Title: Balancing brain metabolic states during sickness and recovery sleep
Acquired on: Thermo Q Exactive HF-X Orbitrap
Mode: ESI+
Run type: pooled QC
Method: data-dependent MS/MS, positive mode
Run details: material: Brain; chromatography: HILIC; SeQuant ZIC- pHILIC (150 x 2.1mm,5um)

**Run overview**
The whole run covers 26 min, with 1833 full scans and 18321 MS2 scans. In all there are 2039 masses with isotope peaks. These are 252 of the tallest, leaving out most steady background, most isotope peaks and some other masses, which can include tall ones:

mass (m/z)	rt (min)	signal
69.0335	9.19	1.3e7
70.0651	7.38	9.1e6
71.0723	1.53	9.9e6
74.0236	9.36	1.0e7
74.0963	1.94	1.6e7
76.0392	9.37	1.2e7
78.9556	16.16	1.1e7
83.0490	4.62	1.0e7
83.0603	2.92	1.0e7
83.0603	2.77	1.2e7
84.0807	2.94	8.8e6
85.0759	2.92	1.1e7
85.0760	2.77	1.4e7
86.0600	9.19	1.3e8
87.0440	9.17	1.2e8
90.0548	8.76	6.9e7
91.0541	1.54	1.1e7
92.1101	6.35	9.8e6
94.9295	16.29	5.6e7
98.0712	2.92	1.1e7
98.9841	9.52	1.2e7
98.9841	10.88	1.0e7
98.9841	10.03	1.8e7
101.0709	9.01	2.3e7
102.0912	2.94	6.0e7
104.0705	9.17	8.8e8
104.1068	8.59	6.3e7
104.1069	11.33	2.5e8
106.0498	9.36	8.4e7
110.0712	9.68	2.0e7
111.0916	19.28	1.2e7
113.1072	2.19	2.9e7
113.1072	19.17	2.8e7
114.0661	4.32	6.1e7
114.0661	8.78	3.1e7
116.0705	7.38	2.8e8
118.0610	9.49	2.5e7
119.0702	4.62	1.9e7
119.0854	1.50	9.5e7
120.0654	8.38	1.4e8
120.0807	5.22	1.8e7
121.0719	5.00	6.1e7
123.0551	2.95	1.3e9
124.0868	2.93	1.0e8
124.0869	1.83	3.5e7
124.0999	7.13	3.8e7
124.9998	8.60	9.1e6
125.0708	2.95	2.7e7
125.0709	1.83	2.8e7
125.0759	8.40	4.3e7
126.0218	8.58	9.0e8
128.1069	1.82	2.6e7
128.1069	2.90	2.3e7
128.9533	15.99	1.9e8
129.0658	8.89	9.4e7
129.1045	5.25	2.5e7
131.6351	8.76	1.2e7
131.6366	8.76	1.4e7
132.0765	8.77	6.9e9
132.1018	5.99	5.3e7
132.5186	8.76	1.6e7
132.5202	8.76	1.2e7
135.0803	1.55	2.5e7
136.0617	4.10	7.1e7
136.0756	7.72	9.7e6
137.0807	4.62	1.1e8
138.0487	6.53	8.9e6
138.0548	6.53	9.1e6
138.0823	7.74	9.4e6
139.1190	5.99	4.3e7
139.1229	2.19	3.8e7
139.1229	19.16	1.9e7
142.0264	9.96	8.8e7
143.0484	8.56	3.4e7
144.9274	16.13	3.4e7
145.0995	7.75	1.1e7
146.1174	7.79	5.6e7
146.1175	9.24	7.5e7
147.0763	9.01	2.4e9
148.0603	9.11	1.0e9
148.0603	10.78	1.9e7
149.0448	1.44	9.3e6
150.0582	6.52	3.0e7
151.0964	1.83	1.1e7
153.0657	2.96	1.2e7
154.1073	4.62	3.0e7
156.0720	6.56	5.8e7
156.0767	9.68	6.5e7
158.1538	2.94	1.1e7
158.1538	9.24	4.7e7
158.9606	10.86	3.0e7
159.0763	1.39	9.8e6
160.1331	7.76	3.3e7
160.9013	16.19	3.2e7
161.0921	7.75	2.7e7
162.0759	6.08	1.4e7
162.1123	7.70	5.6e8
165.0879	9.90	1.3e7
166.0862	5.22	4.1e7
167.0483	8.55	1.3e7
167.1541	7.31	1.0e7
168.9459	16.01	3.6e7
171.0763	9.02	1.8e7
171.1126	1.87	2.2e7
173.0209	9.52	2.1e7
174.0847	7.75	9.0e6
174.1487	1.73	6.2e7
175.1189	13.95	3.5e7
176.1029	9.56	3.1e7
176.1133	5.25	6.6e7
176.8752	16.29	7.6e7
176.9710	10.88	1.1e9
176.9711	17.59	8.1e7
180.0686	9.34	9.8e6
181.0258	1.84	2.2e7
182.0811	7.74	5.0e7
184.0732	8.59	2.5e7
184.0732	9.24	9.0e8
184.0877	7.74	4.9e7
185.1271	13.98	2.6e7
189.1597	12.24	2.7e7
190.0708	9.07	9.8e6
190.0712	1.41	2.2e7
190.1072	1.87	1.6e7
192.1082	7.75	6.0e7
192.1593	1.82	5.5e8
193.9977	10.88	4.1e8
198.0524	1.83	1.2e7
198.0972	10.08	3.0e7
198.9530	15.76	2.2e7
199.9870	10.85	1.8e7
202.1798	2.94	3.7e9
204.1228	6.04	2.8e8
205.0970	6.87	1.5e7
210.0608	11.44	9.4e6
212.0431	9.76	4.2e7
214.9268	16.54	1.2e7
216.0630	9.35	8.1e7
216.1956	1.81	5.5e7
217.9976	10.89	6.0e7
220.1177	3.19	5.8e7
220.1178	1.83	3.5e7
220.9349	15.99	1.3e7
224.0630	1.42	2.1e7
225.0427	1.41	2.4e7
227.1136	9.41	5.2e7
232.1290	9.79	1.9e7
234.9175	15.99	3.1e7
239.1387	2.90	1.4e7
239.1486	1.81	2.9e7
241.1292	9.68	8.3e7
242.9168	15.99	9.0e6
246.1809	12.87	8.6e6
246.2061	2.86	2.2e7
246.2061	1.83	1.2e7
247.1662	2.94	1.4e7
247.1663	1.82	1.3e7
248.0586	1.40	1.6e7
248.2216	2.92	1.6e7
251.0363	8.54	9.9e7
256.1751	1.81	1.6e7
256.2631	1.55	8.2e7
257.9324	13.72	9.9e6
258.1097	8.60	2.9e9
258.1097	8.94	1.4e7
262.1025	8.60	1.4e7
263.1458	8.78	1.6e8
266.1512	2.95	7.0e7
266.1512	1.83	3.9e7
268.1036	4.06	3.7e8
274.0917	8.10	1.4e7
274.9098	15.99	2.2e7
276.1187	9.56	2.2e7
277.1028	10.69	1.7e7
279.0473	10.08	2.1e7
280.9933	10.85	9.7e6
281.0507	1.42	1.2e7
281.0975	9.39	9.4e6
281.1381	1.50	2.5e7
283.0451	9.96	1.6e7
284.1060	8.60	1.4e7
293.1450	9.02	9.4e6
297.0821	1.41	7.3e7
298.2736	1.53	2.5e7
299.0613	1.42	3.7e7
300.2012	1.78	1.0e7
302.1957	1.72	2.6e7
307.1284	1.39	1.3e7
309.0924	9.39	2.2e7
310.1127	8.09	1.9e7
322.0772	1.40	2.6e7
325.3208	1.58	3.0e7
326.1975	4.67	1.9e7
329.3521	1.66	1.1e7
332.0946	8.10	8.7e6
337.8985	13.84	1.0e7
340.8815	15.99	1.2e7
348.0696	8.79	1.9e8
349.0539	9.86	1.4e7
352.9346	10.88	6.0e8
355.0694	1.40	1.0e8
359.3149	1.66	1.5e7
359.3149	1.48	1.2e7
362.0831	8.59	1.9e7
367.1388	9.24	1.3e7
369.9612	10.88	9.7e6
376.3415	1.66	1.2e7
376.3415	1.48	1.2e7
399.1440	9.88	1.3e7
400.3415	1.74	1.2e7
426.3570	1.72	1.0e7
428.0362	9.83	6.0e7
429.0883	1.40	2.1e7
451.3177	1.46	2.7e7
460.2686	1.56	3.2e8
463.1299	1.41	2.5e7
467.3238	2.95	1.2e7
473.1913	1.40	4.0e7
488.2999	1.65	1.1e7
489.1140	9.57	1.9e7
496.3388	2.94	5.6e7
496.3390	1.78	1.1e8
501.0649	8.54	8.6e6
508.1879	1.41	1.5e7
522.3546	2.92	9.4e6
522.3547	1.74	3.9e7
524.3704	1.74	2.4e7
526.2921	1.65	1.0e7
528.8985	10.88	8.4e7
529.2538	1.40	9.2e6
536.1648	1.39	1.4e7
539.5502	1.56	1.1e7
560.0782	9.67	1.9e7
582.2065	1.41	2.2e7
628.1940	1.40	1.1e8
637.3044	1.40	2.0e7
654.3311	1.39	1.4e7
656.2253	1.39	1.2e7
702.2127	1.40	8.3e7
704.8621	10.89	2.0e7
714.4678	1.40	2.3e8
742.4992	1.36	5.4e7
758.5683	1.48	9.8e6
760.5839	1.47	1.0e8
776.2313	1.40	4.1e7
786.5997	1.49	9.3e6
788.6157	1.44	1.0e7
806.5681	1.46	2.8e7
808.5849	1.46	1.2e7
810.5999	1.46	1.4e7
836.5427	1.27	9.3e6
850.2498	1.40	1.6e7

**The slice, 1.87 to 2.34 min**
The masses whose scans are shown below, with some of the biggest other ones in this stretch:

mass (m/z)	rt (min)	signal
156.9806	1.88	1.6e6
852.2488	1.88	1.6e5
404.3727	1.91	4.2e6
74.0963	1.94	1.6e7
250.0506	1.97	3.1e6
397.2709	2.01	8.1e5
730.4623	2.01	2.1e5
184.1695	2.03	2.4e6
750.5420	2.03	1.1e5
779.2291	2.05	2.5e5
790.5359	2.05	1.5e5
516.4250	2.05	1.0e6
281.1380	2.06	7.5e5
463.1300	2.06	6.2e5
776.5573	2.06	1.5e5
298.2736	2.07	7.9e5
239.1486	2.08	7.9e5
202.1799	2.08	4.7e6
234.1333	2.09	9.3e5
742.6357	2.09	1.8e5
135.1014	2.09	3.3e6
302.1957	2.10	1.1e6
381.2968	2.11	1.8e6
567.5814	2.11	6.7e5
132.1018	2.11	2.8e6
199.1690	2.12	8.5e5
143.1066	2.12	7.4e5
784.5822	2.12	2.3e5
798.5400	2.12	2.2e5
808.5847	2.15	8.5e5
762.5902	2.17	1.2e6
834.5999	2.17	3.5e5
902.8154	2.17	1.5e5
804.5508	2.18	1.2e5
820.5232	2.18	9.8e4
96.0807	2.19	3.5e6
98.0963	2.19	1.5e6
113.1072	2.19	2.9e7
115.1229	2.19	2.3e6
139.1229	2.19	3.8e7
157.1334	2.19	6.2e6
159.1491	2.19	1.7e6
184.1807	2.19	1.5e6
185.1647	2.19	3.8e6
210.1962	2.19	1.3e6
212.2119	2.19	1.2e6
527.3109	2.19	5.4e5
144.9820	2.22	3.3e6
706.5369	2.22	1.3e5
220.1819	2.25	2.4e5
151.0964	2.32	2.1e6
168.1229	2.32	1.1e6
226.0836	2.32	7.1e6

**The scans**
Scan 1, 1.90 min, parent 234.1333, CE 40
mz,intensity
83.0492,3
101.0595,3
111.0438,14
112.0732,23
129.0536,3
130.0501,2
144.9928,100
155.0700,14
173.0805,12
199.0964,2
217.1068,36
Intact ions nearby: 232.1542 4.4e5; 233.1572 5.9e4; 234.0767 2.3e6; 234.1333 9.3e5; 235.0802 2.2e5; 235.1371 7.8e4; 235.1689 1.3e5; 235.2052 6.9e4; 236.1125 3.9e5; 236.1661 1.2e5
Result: Ion formula C10H20NO5+; adduct and structure open. The spectrum may be mixed.

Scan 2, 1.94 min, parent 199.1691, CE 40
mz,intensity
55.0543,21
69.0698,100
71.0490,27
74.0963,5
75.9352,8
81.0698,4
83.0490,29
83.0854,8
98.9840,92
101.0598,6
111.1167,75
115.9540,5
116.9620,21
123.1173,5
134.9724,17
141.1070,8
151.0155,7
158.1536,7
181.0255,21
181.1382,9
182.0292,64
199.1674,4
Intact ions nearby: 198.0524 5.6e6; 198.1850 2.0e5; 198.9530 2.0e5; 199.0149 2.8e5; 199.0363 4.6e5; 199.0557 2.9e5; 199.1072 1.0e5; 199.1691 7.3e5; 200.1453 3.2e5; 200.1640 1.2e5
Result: Ion formula C12H23O2+; adduct and structure open. Another ion of the same compound would help confirm this.
Assigned peaks: 199.1674 C12H23O2+ precursor; 123.1173 C9H15+ (loss of C3H8O2); 111.1167 C8H15+ (loss of C4H8O2); 101.0598 C5H9O2+ (loss of C7H14); 83.0854 C6H11+; 83.0490 C5H7O+; 81.0698 C6H9+; 71.0490 C4H7O+; 69.0698 C5H9+; 55.0543 C4H7+

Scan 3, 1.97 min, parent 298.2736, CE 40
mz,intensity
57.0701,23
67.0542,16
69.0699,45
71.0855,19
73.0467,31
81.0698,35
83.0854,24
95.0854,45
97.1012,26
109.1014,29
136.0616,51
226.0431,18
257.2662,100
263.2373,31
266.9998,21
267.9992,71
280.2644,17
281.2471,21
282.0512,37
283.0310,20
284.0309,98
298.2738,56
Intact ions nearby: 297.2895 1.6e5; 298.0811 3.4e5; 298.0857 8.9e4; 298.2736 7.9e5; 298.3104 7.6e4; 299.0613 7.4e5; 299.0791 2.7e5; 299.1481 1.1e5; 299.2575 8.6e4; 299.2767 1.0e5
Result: Ion formula C18H36NO2+; adduct and structure open. A better scan would help confirm this.

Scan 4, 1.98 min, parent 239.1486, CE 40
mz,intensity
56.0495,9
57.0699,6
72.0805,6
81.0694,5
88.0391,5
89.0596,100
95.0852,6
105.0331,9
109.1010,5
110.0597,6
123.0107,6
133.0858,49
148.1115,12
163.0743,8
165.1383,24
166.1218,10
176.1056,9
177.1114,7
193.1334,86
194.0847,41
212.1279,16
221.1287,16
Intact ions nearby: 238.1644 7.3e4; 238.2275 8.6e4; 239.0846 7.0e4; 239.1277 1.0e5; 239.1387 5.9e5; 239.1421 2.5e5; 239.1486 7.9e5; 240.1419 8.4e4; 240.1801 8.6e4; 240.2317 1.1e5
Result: [M+H]+ of C10H22O6; a weak lead is pentaethylene glycol, OCCOCCOCCOCCOCCO or something close to it. The spectrum may be mixed.

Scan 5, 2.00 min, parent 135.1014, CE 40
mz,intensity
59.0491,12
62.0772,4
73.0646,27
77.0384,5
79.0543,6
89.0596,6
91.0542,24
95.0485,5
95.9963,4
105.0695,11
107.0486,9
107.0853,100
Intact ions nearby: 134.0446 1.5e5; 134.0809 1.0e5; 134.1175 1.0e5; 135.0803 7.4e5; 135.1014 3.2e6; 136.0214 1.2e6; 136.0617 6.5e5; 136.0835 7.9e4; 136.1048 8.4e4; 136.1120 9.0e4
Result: Ion C6H15O3+, likely [M+H]+ of C6H14O3; structure open. Much of the strong signal is not assigned to this ion.

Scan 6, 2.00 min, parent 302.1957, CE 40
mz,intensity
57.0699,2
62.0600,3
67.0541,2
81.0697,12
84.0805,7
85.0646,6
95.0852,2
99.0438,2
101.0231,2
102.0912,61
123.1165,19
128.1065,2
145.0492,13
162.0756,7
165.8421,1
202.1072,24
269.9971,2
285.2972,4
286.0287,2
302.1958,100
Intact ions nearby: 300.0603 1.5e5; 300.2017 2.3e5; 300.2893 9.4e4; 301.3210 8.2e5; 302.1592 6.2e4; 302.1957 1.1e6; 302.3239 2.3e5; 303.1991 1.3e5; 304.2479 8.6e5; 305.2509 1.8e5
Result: [M+H]+ of C15H27NO5; a weak lead is CC1(C)CC(OC(=O)CCC(=O)O)CC(C)(C)N1CCO or something close to it.
Assigned peaks: 302.1958 C15H28NO5+ precursor; 202.1072 C9H16NO4+; 162.0756 C6H12NO4+; 145.0492 C6H9O4+; 123.1165 C9H15+; 102.0912 C5H12NO+; 101.0231 C4H5O3+; 85.0646 C5H9O+; 84.0805 C5H10N+; 81.0697 C6H9+; 62.0600 C2H8NO+

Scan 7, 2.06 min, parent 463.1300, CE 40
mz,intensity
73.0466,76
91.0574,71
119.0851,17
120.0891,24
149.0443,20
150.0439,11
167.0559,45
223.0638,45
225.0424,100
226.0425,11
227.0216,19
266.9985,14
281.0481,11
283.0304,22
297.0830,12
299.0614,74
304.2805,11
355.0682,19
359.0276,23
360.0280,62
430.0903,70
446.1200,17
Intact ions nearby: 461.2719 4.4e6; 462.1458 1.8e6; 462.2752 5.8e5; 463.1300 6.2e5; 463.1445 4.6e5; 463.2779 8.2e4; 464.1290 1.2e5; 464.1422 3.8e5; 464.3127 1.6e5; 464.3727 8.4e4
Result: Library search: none. Formula: undetermined. Fragments with one fitting formula: 167.0559 C6H7N4O2+, 149.0443 C5H9O5+, 119.0851 C9H11+.

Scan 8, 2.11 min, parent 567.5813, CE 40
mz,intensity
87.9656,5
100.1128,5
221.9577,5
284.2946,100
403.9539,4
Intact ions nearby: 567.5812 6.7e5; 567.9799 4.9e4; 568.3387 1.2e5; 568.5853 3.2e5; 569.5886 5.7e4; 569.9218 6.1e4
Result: Ion formula C36H75N2O2+; adduct and structure open.
Assigned peaks: 284.2946 C18H38NO+; 100.1128 C6H14N+

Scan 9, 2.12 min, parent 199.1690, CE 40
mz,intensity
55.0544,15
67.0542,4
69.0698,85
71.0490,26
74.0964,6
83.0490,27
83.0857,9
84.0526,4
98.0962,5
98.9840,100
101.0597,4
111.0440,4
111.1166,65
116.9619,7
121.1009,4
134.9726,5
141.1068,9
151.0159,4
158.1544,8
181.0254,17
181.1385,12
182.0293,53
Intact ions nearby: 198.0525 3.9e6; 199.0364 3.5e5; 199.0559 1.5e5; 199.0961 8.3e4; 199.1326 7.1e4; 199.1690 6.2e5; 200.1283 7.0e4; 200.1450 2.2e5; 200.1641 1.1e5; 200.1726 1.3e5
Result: Ion formula C12H23O2+; adduct and structure open. Another ion of the same compound would help confirm this. The spectrum may be mixed.
Assigned peaks: 121.1009 C9H13+; 111.1166 C8H15+ (loss of C4H8O2); 101.0597 C5H9O2+ (loss of C7H14); 83.0857 C6H11+; 83.0490 C5H7O+; 71.0490 C4H7O+; 69.0698 C5H9+; 55.0544 C4H7+

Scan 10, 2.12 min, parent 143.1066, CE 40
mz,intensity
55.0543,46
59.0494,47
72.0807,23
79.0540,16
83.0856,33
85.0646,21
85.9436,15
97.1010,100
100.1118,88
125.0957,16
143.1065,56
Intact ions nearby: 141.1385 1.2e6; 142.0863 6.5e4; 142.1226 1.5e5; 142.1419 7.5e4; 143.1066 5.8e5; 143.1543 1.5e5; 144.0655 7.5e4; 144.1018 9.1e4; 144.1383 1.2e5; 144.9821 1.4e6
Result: Ion formula C8H15O2+; adduct and structure open.
Assigned peaks: 143.1065 C8H15O2+ precursor; 125.0957 C8H13O+ (loss of H2O); 97.1010 C7H13+ (loss of CH2O2); 85.0646 C5H9O+ (loss of C3H6O); 83.0856 C6H11+ (loss of C2H4O2); 79.0540 C6H7+; 59.0494 C3H7O+ (loss of C5H8O); 55.0543 C4H7+ (loss of C4H8O2)

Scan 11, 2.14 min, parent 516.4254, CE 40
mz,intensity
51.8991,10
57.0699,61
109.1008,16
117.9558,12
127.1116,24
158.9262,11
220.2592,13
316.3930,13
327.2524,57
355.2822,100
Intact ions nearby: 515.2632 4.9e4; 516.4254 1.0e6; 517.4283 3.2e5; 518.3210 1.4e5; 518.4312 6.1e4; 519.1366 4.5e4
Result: Ion formula C29H58NO6+; adduct and structure open. Class: Glycerolipids.
Assigned peaks: 327.2524 C19H35O4+; 127.1116 C8H15O+; 109.1008 C8H13+; 57.0699 C4H9+

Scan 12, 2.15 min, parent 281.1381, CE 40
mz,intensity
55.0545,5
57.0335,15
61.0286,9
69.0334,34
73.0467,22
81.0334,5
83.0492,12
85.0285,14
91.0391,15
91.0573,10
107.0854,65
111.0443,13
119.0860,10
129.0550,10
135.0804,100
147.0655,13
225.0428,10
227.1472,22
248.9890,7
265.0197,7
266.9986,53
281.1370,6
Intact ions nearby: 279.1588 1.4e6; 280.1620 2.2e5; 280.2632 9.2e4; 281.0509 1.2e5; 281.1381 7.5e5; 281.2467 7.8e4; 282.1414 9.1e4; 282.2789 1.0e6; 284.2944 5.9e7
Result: Ion formula C15H21O5+; adduct and structure open.
Chance of each structure: Cc1ccc(C2OC(CO)C(O)C(C(O)CO)O2)cc1C as [M+H-H2O]+: 8%; Cc1ccc(C2OCC3OCC(O)C(O)C3O2)cc1C as [M+H]+ (in silico): 4%; none of these: 88%
Assigned peaks: 281.1370 C15H21O5+ precursor; 147.0655 C6H11O4+; 135.0804 C9H11O+; 129.0550 C6H9O3+; 119.0860 C9H11+; 111.0443 C6H7O2+; 107.0854 C8H11+; 91.0391 C3H7O3+; 85.0285 C4H5O2+; 83.0492 C5H7O+; 81.0334 C5H5O+; 69.0334 C4H5O+; 61.0286 C2H5O2+; 57.0335 C3H5O+; 55.0545 C4H7+

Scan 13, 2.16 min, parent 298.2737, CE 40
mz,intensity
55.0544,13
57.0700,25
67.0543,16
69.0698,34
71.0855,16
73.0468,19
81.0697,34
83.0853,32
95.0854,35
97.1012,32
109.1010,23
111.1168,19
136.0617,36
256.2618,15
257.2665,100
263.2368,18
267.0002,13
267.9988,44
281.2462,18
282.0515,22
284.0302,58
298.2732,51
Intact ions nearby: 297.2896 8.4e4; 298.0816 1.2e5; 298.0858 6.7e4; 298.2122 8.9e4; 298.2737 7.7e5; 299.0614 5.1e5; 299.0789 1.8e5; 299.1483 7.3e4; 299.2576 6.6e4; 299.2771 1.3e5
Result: Ion formula C18H36NO2+; adduct and structure open.
Assigned peaks: 298.2732 C18H36NO2+ precursor; 281.2462 C18H33O2+ (loss of NH3); 263.2368 C18H31O+ (loss of H2O + NH3); 111.1168 C8H15+; 109.1010 C8H13+; 97.1012 C7H13+; 95.0854 C7H11+; 83.0853 C6H11+; 81.0697 C6H9+; 71.0855 C5H11+; 69.0698 C5H9+; 67.0543 C5H7+; 57.0700 C4H9+; 55.0544 C4H7+

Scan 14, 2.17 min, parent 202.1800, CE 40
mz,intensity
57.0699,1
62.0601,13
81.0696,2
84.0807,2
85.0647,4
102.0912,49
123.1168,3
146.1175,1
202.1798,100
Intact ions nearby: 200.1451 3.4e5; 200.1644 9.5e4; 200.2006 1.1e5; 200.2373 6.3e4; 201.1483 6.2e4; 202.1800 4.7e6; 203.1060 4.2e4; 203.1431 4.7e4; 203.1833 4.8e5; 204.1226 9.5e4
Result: [M+H]+, C11H23NO2, C1C(O)CC(C)(C)N(CCO)C1(C)C, 4-Hydroxy-1-(2-hydroxyethyl)-2,2,6,6-tetramethylpiperidine [level 2].
Assigned peaks: 202.1798 C11H24NO2+ precursor; 146.1175 C7H16NO2+ (loss of C4H8); 123.1168 C9H15+; 102.0912 C5H12NO+; 85.0647 C5H9O+; 84.0807 C5H10N+ tetrahydropyridinium (piperidine type); 81.0696 C6H9+; 62.0601 C2H8NO+

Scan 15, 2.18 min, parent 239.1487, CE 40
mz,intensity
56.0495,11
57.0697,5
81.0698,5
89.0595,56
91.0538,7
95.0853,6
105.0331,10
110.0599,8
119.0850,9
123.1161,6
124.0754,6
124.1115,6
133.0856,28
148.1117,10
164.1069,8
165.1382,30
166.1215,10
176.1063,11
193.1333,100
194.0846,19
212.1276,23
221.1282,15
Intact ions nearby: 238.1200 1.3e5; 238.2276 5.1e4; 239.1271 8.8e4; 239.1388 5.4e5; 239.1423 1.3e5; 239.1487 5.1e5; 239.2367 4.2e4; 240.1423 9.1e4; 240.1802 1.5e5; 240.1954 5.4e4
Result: Tentative composition C10H23O6+. This spectrum alone may not be enough to confirm it. The spectrum may be mixed.

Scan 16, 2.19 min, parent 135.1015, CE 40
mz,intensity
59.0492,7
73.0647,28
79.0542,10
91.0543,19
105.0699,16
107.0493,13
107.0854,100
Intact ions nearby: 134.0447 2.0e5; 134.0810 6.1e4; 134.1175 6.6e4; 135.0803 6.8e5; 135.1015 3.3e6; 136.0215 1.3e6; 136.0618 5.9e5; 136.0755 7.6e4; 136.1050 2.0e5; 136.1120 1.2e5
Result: Ion C6H15O3+, likely [M+H]+ of C6H14O3; structure open. Much of the strong signal is not assigned to this ion.

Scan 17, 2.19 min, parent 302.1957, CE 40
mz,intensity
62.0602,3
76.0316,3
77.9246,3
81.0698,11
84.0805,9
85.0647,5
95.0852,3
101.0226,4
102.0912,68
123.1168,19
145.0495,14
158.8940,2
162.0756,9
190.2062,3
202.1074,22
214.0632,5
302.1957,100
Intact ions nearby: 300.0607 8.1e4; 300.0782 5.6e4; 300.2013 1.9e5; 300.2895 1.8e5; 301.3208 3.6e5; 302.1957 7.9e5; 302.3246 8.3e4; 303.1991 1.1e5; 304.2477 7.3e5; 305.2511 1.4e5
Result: [M+H]+ of C15H27NO5; a weak lead is CC1(C)CC(OC(=O)CCC(=O)O)CC(C)(C)N1CCO or something close to it.
Assigned peaks: 302.1957 C15H28NO5+ precursor; 202.1074 C9H16NO4+; 162.0756 C6H12NO4+; 145.0495 C6H9O4+; 123.1168 C9H15+; 102.0912 C5H12NO+; 101.0226 C4H5O3+; 95.0852 C7H11+; 85.0647 C5H9O+; 84.0805 C5H10N+; 81.0698 C6H9+; 62.0602 C2H8NO+

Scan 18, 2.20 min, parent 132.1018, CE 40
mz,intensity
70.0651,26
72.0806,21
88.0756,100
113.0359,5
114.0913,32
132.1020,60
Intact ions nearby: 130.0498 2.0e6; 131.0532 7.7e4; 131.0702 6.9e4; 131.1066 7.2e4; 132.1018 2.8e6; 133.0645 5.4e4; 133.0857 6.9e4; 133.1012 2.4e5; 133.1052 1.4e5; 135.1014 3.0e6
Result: Ion C6H14NO2+, likely [M+H]+ of C6H13NO2; structure open.
Chance of each structure for C6H13NO2 [M+H]+: 4-(2-Hydroxyethyl)morpholine, OCCN1CCOCC1: 18%; none of these: 82%
Assigned peaks: 132.1020 C6H14NO2+ precursor; 114.0913 C6H12NO+ (loss of H2O); 88.0756 C4H10NO+ (loss of C2H4O); 72.0806 C4H10N+ (loss of C2H4O2); 70.0651 C4H8N+ (loss of C2H6O2)

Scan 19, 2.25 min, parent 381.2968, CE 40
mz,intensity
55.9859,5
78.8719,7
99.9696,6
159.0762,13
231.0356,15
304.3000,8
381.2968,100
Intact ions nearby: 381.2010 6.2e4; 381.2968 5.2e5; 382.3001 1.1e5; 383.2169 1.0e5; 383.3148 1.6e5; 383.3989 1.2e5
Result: Ion formula C21H42NaO4+; adduct and structure open. Another ion of the same compound would help confirm this.

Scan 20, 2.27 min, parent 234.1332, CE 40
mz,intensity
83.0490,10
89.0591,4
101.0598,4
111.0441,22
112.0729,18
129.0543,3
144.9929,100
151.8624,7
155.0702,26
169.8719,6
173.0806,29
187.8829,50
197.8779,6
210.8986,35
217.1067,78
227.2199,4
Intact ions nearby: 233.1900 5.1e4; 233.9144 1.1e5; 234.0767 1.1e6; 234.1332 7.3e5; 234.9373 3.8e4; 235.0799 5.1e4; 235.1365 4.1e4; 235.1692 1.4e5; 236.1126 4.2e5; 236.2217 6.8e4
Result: Ion formula C10H20NO5+; adduct and structure open. The spectrum may be mixed.

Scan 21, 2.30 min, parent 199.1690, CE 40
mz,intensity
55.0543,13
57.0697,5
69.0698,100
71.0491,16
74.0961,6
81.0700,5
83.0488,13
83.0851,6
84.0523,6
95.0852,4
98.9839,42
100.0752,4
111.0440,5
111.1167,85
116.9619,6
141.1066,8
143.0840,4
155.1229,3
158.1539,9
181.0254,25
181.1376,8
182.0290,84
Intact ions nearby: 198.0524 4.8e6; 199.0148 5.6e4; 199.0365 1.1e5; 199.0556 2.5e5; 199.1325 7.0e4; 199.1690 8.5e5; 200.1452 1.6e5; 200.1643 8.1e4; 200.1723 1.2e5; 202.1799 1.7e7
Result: Ion formula C12H23O2+; adduct and structure open. A better scan would help confirm this.
Assigned peaks: 111.1167 C8H15+ (loss of C4H8O2); 83.0851 C6H11+; 83.0488 C5H7O+; 81.0700 C6H9+; 71.0491 C4H7O+; 69.0698 C5H9+; 57.0697 C4H9+; 55.0543 C4H7+

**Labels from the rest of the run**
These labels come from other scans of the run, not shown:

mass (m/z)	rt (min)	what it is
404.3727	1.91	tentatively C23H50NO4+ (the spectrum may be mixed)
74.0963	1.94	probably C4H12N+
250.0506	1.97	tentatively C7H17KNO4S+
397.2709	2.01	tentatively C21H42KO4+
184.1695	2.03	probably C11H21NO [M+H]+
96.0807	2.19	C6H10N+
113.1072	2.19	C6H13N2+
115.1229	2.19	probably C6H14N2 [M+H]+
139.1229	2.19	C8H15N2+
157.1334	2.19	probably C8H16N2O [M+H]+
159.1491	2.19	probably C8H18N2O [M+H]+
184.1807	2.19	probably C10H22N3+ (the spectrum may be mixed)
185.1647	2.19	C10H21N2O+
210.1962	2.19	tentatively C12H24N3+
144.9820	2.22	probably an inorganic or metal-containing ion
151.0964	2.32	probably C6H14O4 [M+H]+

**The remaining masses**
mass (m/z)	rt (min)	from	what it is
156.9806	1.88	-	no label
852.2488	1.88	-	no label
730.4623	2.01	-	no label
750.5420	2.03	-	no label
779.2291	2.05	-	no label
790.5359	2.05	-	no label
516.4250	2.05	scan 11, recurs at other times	C29H58NO6+ (perhaps background, or a peak's tail)
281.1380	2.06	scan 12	C15H21O5+
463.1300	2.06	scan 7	no label
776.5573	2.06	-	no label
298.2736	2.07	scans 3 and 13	probably C18H36NO2+
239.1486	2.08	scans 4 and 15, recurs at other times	tentatively pentaethylene glycol or an isomer, C10H22O6 [M+H]+ (the spectrum may be mixed), usually a lab contaminant (perhaps background, or a peak's tail)
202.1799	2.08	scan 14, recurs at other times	putatively 4-Hydroxy-1-(2-hydroxyethyl)-2,2,6,6-tetramethylpiperidine, C11H23NO2 [M+H]+, usually a lab contaminant (perhaps background, or a peak's tail)
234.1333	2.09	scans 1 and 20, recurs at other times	probably C10H20NO5+ (the spectrum may be mixed) (perhaps background, or a peak's tail)
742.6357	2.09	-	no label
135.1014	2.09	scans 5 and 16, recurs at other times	probably C6H14O3 [M+H]+ (the spectrum may be mixed) (perhaps background, or a peak's tail)
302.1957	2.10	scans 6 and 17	tentatively CC1(C)CC(OC(=O)CCC(=O)O)CC(C)(C)N1CCO or an isomer, C15H27NO5 [M+H]+, usually a lab contaminant
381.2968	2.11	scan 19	probably C21H42NaO4+
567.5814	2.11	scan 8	C36H75N2O2+
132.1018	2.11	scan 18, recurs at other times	probably C6H13NO2 [M+H]+ (perhaps background, or a peak's tail)
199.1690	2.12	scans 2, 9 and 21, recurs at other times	probably C12H23O2+ (perhaps background, or a peak's tail)
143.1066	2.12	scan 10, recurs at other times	C8H15O2+ (perhaps background, or a peak's tail)
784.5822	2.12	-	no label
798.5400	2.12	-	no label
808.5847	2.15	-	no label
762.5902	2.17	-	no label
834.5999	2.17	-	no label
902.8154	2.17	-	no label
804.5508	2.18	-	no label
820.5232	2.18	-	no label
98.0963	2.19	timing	probably [M+H-NH3]+ of the molecule that gives 115.1229 (C6H14N2)
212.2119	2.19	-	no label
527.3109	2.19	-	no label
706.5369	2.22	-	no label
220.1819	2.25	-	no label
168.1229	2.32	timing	probably [M+NH4]+ of the molecule that gives 151.0964 (C6H14O4)
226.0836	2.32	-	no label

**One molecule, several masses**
- At 2.19 min, 2 masses probably come from one molecule, C6H14N2: 115.1229 [M+H]+ and 98.0963 [M+H-NH3]+.
- At 2.32 min, 2 masses probably come from one molecule, C6H14O4: 151.0964 [M+H]+ and 168.1229 [M+NH4]+.